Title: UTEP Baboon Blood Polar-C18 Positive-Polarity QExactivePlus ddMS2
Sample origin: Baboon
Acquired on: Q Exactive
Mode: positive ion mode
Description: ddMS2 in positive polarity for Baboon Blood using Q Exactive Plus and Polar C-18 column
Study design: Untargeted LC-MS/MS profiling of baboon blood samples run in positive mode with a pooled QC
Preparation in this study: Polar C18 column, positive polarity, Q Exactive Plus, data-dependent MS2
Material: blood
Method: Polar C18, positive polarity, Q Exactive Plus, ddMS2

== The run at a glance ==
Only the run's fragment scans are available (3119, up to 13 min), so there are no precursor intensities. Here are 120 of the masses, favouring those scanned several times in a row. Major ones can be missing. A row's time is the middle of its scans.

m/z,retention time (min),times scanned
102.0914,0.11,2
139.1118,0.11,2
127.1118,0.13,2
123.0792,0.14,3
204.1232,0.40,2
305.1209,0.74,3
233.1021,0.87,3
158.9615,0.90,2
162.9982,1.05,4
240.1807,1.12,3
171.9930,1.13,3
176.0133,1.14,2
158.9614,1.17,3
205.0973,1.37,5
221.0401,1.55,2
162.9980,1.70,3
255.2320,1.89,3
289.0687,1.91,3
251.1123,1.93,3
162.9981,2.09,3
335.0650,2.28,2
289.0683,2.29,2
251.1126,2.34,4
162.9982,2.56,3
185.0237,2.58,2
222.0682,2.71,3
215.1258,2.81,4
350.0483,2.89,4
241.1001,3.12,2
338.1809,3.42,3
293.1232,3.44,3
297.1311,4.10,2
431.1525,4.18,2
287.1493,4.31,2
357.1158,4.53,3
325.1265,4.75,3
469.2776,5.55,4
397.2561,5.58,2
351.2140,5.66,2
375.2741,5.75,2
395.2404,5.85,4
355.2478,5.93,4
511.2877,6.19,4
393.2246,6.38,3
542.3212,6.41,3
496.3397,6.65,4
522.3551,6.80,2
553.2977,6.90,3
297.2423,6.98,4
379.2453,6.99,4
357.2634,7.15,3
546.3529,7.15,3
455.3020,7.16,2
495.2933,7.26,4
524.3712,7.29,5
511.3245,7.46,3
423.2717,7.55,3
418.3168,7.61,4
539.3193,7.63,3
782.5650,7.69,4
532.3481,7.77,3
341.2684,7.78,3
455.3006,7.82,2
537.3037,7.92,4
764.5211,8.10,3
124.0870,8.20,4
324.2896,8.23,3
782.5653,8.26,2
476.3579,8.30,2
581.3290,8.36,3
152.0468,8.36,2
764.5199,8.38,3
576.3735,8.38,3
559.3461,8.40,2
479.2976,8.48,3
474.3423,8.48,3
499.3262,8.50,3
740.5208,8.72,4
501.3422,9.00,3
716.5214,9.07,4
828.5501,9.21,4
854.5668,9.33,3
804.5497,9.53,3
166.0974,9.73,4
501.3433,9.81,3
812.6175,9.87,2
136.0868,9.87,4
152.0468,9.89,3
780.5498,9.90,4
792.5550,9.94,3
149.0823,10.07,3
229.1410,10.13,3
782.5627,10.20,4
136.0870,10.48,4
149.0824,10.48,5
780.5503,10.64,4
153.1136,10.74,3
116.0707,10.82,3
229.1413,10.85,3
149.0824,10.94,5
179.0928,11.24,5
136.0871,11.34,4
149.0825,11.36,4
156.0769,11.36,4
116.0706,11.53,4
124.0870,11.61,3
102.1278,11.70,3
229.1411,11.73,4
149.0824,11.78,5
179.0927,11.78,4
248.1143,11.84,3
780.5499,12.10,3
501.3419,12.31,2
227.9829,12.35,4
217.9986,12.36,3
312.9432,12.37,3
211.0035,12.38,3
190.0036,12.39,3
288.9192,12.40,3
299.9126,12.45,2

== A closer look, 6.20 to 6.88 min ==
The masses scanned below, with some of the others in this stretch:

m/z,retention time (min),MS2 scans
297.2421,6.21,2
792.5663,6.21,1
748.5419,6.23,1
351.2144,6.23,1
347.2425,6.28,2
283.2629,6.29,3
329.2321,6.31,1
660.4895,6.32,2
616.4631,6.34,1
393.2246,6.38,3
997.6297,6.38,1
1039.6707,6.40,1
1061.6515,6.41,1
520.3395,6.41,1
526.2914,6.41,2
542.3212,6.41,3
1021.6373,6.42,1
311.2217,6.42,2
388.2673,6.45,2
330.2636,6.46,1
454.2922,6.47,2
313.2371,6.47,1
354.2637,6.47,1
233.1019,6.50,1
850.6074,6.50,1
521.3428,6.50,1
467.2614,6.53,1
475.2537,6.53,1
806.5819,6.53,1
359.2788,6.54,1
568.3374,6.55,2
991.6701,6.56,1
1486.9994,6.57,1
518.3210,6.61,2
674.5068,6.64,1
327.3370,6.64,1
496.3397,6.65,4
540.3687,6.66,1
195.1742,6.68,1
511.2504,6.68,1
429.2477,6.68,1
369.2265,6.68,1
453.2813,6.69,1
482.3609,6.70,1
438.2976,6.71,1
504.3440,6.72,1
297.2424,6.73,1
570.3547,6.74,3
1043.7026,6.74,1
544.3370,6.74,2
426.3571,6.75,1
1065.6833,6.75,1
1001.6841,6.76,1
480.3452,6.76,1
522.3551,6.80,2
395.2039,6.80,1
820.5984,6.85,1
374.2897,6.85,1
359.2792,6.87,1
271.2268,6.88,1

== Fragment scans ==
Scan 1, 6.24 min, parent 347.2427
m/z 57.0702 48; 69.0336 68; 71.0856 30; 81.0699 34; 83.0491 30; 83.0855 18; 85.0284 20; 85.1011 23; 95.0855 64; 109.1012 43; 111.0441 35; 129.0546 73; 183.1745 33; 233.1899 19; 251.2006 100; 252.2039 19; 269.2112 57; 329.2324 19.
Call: [M+H]+ of C18H34O6; a weak lead is Sorbitan monolaurate, CCCCCCCCCCCC(=O)OCC(O)C1OCC(O)C1O or something close to it. (p = 0.51).
Candidates, with the chance of each:
Sorbitan monolaurate, CCCCCCCCCCCC(=O)OCC(O)C1OCC(O)C1O as [M+H]+ (43%)
CCCCCCCCCCCC(=O)OC(CO)C1OCC(O)C1O as [M+H]+ (9%)
CCCCCCCCCCCC(=O)OC(CO)C(O)C(O)C(O)CO as [M+H-H2O]+ (8%)
(3,4,5-trihydroxyoxan-2-yl)methyl dodecanoate, CCCCCCCCCCCC(=O)OCC1OCC(O)C(O)C1O as [M+H]+ (5%)
[(2R,3R,4R,5S)-2,3,4,5,6-pentahydroxyhexyl] dodecanoate, CCCCCCCCCCCC(=O)OCC(O)C(O)C(O)C(O)CO as [M+H-H2O]+ (5%)
none of these (30%)
Assigned peaks:
57.0702 = C4H9+
69.0336 = C4H5O+
71.0856 = C5H11+
81.0699 = C6H9+
83.0491 = C5H7O+
83.0855 = C6H11+
85.0284 = C4H5O2+
85.1011 = C6H13+
95.0855 = C7H11+
109.1012 = C8H13+
111.0441 = C6H7O2+
129.0546 = C6H9O3+
183.1745 = C12H23O+
233.1899 = C16H25O+
251.2006 = C16H27O2+
269.2112 = C16H29O3+ loss of C2H6O3
329.2324 = C18H33O5+ loss of H2O

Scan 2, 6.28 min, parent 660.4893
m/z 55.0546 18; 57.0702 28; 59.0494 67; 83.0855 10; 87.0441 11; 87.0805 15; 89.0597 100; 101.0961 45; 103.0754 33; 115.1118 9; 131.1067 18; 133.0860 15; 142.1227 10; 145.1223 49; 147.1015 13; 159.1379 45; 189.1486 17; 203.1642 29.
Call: Likely formula C32H66O12 ([M+NH4]+, ion C32H70NO12+). (p = 0.98). Likely class: Organooxygen compounds.
Assigned peaks:
55.0546 = C4H7+
57.0702 = C4H9+
59.0494 = C3H7O+
83.0855 = C6H11+
87.0441 = C4H7O2+
87.0805 = C5H11O+
89.0597 = C4H9O2+
101.0961 = C6H13O+
103.0754 = C5H11O2+
115.1118 = C7H15O+
131.1067 = C7H15O2+
133.0860 = C6H13O3+
145.1223 = C8H17O2+
147.1015 = C7H15O3+
159.1379 = C9H19O2+
189.1486 = C10H21O3+
203.1642 = C11H23O3+

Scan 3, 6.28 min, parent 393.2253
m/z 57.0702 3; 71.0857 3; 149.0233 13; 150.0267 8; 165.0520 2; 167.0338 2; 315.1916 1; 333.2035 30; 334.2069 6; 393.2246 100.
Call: Likely formula C20H34O6 ([M+Na]+, ion C20H34NaO6+). (p = 0.95).
Assigned peaks:
57.0702 = C4H9+
71.0857 = C5H11+
149.0233 = C8H5O3+
165.0520 = C7H10NaO3+
167.0338 = C8H7O4+
333.2035 = C18H30NaO4+ loss of C2H4O2
393.2246 = precursor

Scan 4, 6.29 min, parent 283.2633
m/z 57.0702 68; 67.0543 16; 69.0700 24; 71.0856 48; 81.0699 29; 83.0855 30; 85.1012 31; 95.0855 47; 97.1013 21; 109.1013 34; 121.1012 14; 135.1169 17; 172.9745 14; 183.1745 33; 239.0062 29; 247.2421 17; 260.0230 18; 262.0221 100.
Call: Ion formula C18H35O2+; adduct and structure open. (p = 1.00).
Candidates for C18H34O2 [M+H]+, with the chance of each:
octadecane-5,7-dione, CCCCCCCCCCCC(=O)CC(=O)CCCC (25%)
2-methylheptadecane-4,6-dione, CCCCCCCCCCCC(=O)CC(=O)CC(C)C (3%)
[(E)-hex-3-enyl] dodecanoate, CCC=CCCOC(=O)CCCCCCCCCCC (3%)
none of these (69%)
Assigned peaks:
57.0702 = C4H9+
67.0543 = C5H7+
69.0700 = C5H9+
71.0856 = C5H11+
81.0699 = C6H9+
83.0855 = C6H11+
85.1012 = C6H13+
95.0855 = C7H11+
97.1013 = C7H13+
109.1013 = C8H13+
121.1012 = C9H13+
135.1169 = C10H15+
183.1745 = C12H23O+
247.2421 = C18H31+ loss of 2 H2O

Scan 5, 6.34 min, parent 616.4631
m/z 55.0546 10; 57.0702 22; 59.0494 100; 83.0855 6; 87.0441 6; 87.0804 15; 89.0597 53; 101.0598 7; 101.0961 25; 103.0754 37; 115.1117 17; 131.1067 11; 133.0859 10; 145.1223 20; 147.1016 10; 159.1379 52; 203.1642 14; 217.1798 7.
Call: [M+NH4]+ of C30H62O11; a weak lead is CCCCCCCCCCOCCOCCOCCOCCOCCOCCOCCOCCOCCOCCO or something close to it. (p = 0.51). Likely class: Organooxygen compounds.
Assigned peaks:
55.0546 = C4H7+
57.0702 = C4H9+
59.0494 = C3H7O+
83.0855 = C6H11+
87.0441 = C4H7O2+
87.0804 = C5H11O+
89.0597 = C4H9O2+
101.0598 = C5H9O2+
101.0961 = C6H13O+
103.0754 = C5H11O2+
115.1117 = C7H15O+
131.1067 = C7H15O2+
133.0859 = C6H13O3+
145.1223 = C8H17O2+
147.1016 = C7H15O3+
159.1379 = C9H19O2+
203.1642 = C11H23O3+
217.1798 = C12H25O3+

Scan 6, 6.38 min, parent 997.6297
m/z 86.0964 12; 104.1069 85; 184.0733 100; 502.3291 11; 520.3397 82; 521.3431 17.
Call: Low-mass fragments fit 104.1069 C5H14NO+, 86.0964 C5H12N+. No confident formula. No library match.

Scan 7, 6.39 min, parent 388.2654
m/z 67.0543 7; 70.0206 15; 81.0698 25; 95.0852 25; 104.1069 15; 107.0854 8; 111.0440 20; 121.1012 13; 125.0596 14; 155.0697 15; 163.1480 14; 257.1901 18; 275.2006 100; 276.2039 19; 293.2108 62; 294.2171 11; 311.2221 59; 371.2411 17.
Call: Low-mass fragments fit 163.1480 C12H19+, 125.0596 C7H9O2+, 121.1012 C9H13+, 111.0440 C6H7O2+, 107.0854 C8H11+, 104.1069 C5H14NO+, 95.0852 C7H11+, 81.0698 C6H9+, 67.0543 C5H7+. No confident formula. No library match.

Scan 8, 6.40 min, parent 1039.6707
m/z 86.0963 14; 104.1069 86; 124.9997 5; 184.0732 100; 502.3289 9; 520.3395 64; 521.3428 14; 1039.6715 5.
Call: Tentative composition C52H101N2O14P2+. (p = 0.84). Likely class: Glycerophospholipids.
Assigned peaks:
86.0963 = C5H12N+
104.1069 = C5H14NO+
124.9997 = C2H6O4P+
184.0732 = C5H15NO4P+
502.3289 = C26H49NO6P+
1039.6715 = precursor

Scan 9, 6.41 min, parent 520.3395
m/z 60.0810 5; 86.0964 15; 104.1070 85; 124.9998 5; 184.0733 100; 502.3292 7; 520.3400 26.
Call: [M+H]+ of LPC 18:2, C26H50NO7P (rule-based lipid annotation).
Assigned peaks:
60.0810 = C3H10N+
86.0964 = C5H12N+
104.1070 = C5H14NO+
124.9998 = C2H6O4P+
184.0733 = C5H15NO4P+
502.3292 = C26H49NO6P+ loss of H2O
520.3400 = precursor

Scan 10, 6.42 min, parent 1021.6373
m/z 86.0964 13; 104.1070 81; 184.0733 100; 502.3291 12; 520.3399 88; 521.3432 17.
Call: Low-mass fragments fit 104.1070 C5H14NO+, 86.0964 C5H12N+. No confident formula. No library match.

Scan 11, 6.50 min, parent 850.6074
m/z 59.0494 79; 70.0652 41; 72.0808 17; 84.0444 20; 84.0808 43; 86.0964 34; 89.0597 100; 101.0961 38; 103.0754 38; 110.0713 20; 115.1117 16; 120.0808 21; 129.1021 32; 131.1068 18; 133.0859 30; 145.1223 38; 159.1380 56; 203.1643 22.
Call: Tentative composition C41H88NO16+. (p = 0.69).
Assigned peaks:
59.0494 = C3H7O+
89.0597 = C4H9O2+
101.0961 = C6H13O+
103.0754 = C5H11O2+
115.1117 = C7H15O+
131.1068 = C7H15O2+
133.0859 = C6H13O3+
145.1223 = C8H17O2+
159.1380 = C9H19O2+
203.1643 = C11H23O3+

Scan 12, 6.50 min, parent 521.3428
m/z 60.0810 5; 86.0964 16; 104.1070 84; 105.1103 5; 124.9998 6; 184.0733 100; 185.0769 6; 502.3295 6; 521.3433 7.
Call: Tentatively the lipid LPC 18:2 (C26H50NO7P, [M+H]+). What was isolated is the M+1 isotope of that ion. (p = 0.64)

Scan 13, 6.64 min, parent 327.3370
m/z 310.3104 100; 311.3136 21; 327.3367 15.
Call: [M+H]+ of C20H42N2O; a weak lead is N-(2-aminoethyl)octadecanamide, CCCCCCCCCCCCCCCCCC(=O)NCCN or something close to it. (p = 0.67).
Assigned peaks:
310.3104 = C20H40NO+ loss of NH3
327.3367 = precursor

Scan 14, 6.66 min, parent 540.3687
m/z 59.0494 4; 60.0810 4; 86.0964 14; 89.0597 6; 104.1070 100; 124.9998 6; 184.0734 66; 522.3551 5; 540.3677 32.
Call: Likely formula C26H54NO8P ([M+H]+, ion C26H55NO8P+). (p = 0.93). Likely class: Glycerophospholipids.
Assigned peaks:
59.0494 = C3H7O+
60.0810 = C3H10N+
86.0964 = C5H12N+
89.0597 = C4H9O2+
104.1070 = C5H14NO+
124.9998 = C2H6O4P+
184.0734 = C5H15NO4P+
522.3551 = C26H53NO7P+ loss of H2O
540.3677 = precursor

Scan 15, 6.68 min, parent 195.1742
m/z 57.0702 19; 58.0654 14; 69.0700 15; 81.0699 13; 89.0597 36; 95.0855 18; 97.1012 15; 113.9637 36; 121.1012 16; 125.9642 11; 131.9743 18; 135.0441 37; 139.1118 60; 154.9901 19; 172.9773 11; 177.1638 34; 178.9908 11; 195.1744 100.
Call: Ion formula C13H23O+; adduct and structure open. (p = 0.99).
Assigned peaks:
57.0702 = C4H9+
69.0700 = C5H9+
81.0699 = C6H9+
95.0855 = C7H11+
97.1012 = C7H13+ loss of C6H10O
121.1012 = C9H13+ loss of C4H10O
139.1118 = C9H15O+ loss of C4H8
177.1638 = C13H21+ loss of H2O
195.1744 = precursor

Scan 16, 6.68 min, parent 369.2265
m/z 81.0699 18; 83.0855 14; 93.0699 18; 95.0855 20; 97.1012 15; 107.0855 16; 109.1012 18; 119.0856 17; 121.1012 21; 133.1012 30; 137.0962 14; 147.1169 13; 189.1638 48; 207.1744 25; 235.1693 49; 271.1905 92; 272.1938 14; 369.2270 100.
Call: Mass differences fit C6H10O5 to 207.1744, C6H12O6 to 189.1638. Formula candidates: C20H33O6+ 0.78. Assuming C20H33O6+: fragments: 271.1905 C15H27O4+, 235.1693 C15H23O2+, 207.1744 C14H23O+, 189.1638 C14H21+, 147.1169 C11H15+, 137.0962 C9H13O+, 133.1012 C10H13+, 121.1012 C9H13+, 119.0856 C9H11+, 109.1012 C8H13+, 107.0855 C8H11+, 97.1012 C7H13+, 95.0855 C7H11+, 93.0699 C7H9+, 83.0855 C6H11+, 81.0699 C6H9+. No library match.

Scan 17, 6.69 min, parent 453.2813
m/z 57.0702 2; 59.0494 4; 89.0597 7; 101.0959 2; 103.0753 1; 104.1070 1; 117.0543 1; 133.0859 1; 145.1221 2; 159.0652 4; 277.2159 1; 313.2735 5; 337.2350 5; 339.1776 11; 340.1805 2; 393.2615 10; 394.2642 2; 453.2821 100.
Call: Tentative composition C23H42NaO7+.
Assigned peaks:
57.0702 = C4H9+
59.0494 = C3H7O+
89.0597 = C4H9O2+
101.0959 = C6H13O+
103.0753 = C5H11O2+
117.0543 = C5H9O3+
133.0859 = C6H13O3+
145.1221 = C8H17O2+
159.0652 = C7H11O4+
277.2159 = C18H29O2+
313.2735 = C19H37O3+
337.2350 = C18H34NaO4+
339.1776 = C16H28NaO6+
393.2615 = C21H38NaO5+ loss of C2H4O2
453.2821 = precursor

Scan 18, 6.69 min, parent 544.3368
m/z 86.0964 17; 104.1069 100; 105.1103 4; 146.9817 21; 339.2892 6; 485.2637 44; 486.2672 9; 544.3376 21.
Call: Lipid LPC 18:1 (C26H52NO7P, [M+Na]+), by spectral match. Belongs to lysophosphatidylcholine.
Assigned peaks:
86.0964 = C5H12N+
104.1069 = C5H14NO+
146.9817 = C2H5NaO4P+
339.2892 = C21H39O3+
485.2637 = C23H43NaO7P+ loss of C3H9N
544.3376 = precursor

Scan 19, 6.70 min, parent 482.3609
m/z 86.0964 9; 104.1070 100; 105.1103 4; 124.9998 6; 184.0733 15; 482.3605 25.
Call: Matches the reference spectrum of LPC O-16:0: C24H52NO6P, ion [M+H]+. Belongs to ether lysophosphatidylcholine.
Assigned peaks:
86.0964 = C5H12N+
104.1070 = C5H14NO+
124.9998 = C2H6O4P+
184.0733 = C5H15NO4P+
482.3605 = precursor

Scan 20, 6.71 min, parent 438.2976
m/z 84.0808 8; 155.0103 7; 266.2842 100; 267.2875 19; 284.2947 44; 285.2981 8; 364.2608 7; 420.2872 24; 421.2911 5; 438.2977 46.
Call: [M+H]+ of LPE O-16:1, C21H44NO6P; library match, given at the level the spectrum supports. The chain is known only by its carbons and double bonds. Compound class: ether lysophosphatidylethanolamine.
Assigned peaks:
84.0808 = C5H10N+
155.0103 = C3H8O5P+
266.2842 = C18H36N+
284.2947 = C18H38NO+
364.2608 = C18H39NO4P+ loss of C3H6O2
420.2872 = C21H43NO5P+ loss of H2O
438.2977 = precursor

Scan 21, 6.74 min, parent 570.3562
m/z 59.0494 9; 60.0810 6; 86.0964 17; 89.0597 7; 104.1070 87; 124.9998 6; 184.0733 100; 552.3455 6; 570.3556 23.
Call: Lipid: LPC 22:5 (C30H52NO7P, [M+H]+). Double-bond position and branching are not determined.
Assigned peaks:
59.0494 = C3H7O+
60.0810 = C3H10N+
86.0964 = C5H12N+
104.1070 = C5H14NO+
124.9998 = C2H6O4P+
184.0733 = C5H15NO4P+
552.3455 = C30H51NO6P+ loss of H2O
570.3556 = precursor

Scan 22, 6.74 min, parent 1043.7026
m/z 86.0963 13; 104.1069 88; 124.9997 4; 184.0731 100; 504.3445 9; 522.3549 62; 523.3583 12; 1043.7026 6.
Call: Elutes with scan 18, and the two masses fit one molecule, C26H52NO7P, as [M+Na]+ there and [2M+H]+ here. So this ion is probably C52H105N2O14P2+.
Assigned peaks:
86.0963 = C5H12N+
104.1069 = C5H14NO+
124.9997 = C2H6O4P+
184.0731 = C5H15NO4P+
504.3445 = C26H51NO6P+
1043.7026 = precursor

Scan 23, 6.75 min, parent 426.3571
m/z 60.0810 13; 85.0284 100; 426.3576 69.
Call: Ion formula C25H48NO4+; adduct and structure open. (p = 1.00). Likely class: Fatty Acyls.
Assigned peaks:
60.0810 = C3H10N+
85.0284 = C4H5O2+
426.3576 = precursor

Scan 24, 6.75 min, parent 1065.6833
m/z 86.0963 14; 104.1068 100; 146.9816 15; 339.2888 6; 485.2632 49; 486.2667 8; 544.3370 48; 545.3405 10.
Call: Elutes with scan 18, and together they fit one molecule, C26H52NO7P, as [M+Na]+ there and [2M+Na]+ here. That would make the ion C52H104N2NaO14P2+.
Assigned peaks:
86.0963 = C5H12N+
104.1068 = C5H14NO+
146.9816 = C2H5NaO4P+

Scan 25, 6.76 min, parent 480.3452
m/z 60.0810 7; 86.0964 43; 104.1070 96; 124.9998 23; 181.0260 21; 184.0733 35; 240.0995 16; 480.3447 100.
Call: Ion formula C24H51NO6P+; adduct and structure open. (p = 1.00). Likely class: Glycerophospholipids.
Assigned peaks:
60.0810 = C3H10N+
86.0964 = C5H12N+
104.1070 = C5H14NO+
124.9998 = C2H6O4P+
181.0260 = C5H10O5P+
184.0733 = C5H15NO4P+
240.0995 = C8H19NO5P+
480.3447 = precursor

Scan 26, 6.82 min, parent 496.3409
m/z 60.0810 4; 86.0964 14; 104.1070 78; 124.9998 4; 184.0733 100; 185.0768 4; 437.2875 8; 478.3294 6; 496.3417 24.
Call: lysophosphatidylcholine; LPC 16:0; C24H50NO7P; [M+H]+.
Assigned peaks:
60.0810 = C3H10N+
86.0964 = C5H12N+
104.1070 = C5H14NO+
124.9998 = C2H6O4P+
184.0733 = C5H15NO4P+
478.3294 = C24H49NO6P+ loss of H2O
496.3417 = precursor

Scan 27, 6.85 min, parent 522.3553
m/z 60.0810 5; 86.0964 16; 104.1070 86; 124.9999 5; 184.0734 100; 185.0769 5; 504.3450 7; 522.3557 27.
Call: Comes out with scan 18, and the two masses fit one molecule, C26H52NO7P, as [M+Na]+ there and [M+H]+ here. Level 3: LPC 18:1 | C26H52NO7P | [M+H]+.
Assigned peaks:
60.0810 = C3H10N+
86.0964 = C5H12N+
104.1070 = C5H14NO+
124.9999 = C2H6O4P+
184.0734 = C5H15NO4P+
504.3450 = C26H51NO6P+ loss of H2O
522.3557 = precursor

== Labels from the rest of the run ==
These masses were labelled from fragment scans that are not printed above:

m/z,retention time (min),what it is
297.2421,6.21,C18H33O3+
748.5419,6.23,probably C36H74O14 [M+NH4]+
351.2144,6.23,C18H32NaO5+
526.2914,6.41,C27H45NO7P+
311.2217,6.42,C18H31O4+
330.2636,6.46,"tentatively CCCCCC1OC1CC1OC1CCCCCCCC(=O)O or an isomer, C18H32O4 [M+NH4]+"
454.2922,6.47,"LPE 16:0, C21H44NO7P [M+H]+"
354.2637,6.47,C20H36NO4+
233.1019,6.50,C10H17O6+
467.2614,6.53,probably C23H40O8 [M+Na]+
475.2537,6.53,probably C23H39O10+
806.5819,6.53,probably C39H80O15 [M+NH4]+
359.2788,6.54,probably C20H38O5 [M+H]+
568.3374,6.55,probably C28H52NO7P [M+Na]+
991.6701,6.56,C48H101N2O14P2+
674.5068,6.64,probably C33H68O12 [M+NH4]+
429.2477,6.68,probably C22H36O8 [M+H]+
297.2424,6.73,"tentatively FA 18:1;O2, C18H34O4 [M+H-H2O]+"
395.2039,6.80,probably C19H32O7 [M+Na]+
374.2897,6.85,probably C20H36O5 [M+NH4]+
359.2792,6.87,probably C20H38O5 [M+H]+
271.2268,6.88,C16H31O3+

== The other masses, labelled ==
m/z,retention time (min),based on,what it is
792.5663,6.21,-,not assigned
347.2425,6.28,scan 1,"tentatively Sorbitan monolaurate or an isomer, C18H34O6 [M+H]+, usually a lab contaminant"
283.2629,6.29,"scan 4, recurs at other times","C18H35O2+ (perhaps background, or a peak's tail)"
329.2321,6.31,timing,"probably [M+H-H2O]+ of the molecule that gives 347.2425 (tentatively Sorbitan monolaurate or an isomer), usually a lab contaminant"
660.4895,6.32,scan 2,probably C32H66O12 [M+NH4]+
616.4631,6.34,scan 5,"tentatively CCCCCCCCCCOCCOCCOCCOCCOCCOCCOCCOCCOCCOCCO or an isomer, C30H62O11 [M+NH4]+, usually a lab contaminant"
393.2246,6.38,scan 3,probably C20H34O6 [M+Na]+
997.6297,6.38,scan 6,not assigned
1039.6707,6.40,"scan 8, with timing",probably [2M+H]+ of the molecule that gives 520.3395 (LPC 18:2)
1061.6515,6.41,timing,probably [2M+Na]+ of the molecule that gives 520.3395 (LPC 18:2)
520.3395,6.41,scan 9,"LPC 18:2, C26H50NO7P [M+H]+"
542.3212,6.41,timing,probably [M+Na]+ of the molecule that gives 520.3395 (LPC 18:2)
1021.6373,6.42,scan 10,not assigned
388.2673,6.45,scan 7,not assigned
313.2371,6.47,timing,probably [M+H]+ of the molecule that gives 330.2636 (tentatively CCCCCC1OC1CC1OC1CCCCCCCC(=O)O or an isomer)
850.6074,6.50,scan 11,tentatively C41H88NO16+
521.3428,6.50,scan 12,perhaps an isotope peak of C26H51NO7P+
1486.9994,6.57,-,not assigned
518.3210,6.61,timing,probably [M+Na]+ of the molecule that gives 496.3397 (LPC 16:0)
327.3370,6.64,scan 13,"tentatively N-(2-aminoethyl)octadecanamide or an isomer, C20H42N2O [M+H]+, usually a lab contaminant"
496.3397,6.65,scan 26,"LPC 16:0, C24H50NO7P [M+H]+"
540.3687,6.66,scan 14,probably C26H54NO8P [M+H]+
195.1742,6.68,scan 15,C13H23O+
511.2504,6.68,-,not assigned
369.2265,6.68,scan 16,not assigned
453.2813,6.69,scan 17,tentatively C23H42NaO7+
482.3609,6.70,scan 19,"putatively LPC O-16:0, C24H52NO6P [M+H]+"
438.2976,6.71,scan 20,"putatively LPE O-16:1, C21H44NO6P [M+H]+"
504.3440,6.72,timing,probably [M+Na]+ of the molecule that gives 482.3609 (putatively LPC O-16:0)
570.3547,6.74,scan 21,"LPC 22:5, C30H52NO7P [M+H]+"
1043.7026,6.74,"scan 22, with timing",probably [2M+H]+ of the molecule that gives 522.3551 (LPC 18:1)
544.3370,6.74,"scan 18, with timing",probably [M+Na]+ of the molecule that gives 522.3551 (LPC 18:1)
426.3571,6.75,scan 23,C25H48NO4+
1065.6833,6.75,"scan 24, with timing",probably [2M+Na]+ of the molecule that gives 522.3551 (LPC 18:1)
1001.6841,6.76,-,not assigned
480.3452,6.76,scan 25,C24H51NO6P+
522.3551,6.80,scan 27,"LPC 18:1, C26H52NO7P [M+H]+"
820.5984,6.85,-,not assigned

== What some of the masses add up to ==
- At 6.28 min, 2 masses probably come from one molecule, tentatively Sorbitan monolaurate or an isomer (C18H34O6), usually a lab contaminant: 347.2425 [M+H]+ and 329.2321 [M+H-H2O]+.
- At 6.41 min, 4 masses probably come from one molecule, LPC 18:2 (C26H50NO7P): 520.3395 [M+H]+, 542.3212 [M+Na]+, 1039.6707 [2M+H]+ and 1061.6515 [2M+Na]+.
- At 6.46 min, 2 masses probably come from one molecule, tentatively CCCCCC1OC1CC1OC1CCCCCCCC(=O)O or an isomer (C18H32O4): 330.2636 [M+NH4]+ and 313.2371 [M+H]+.
- At 6.65 min, 2 masses probably come from one molecule, LPC 16:0 (C24H50NO7P): 496.3397 [M+H]+ and 518.3210 [M+Na]+.
- At 6.70 min, 2 masses probably come from one molecule, putatively LPC O-16:0 (C24H52NO6P): 482.3609 [M+H]+ and 504.3440 [M+Na]+.
- At 6.80 min, 4 masses probably come from one molecule, LPC 18:1 (C26H52NO7P): 522.3551 [M+H]+, 544.3370 [M+Na]+, 1043.7026 [2M+H]+ and 1065.6833 [2M+Na]+.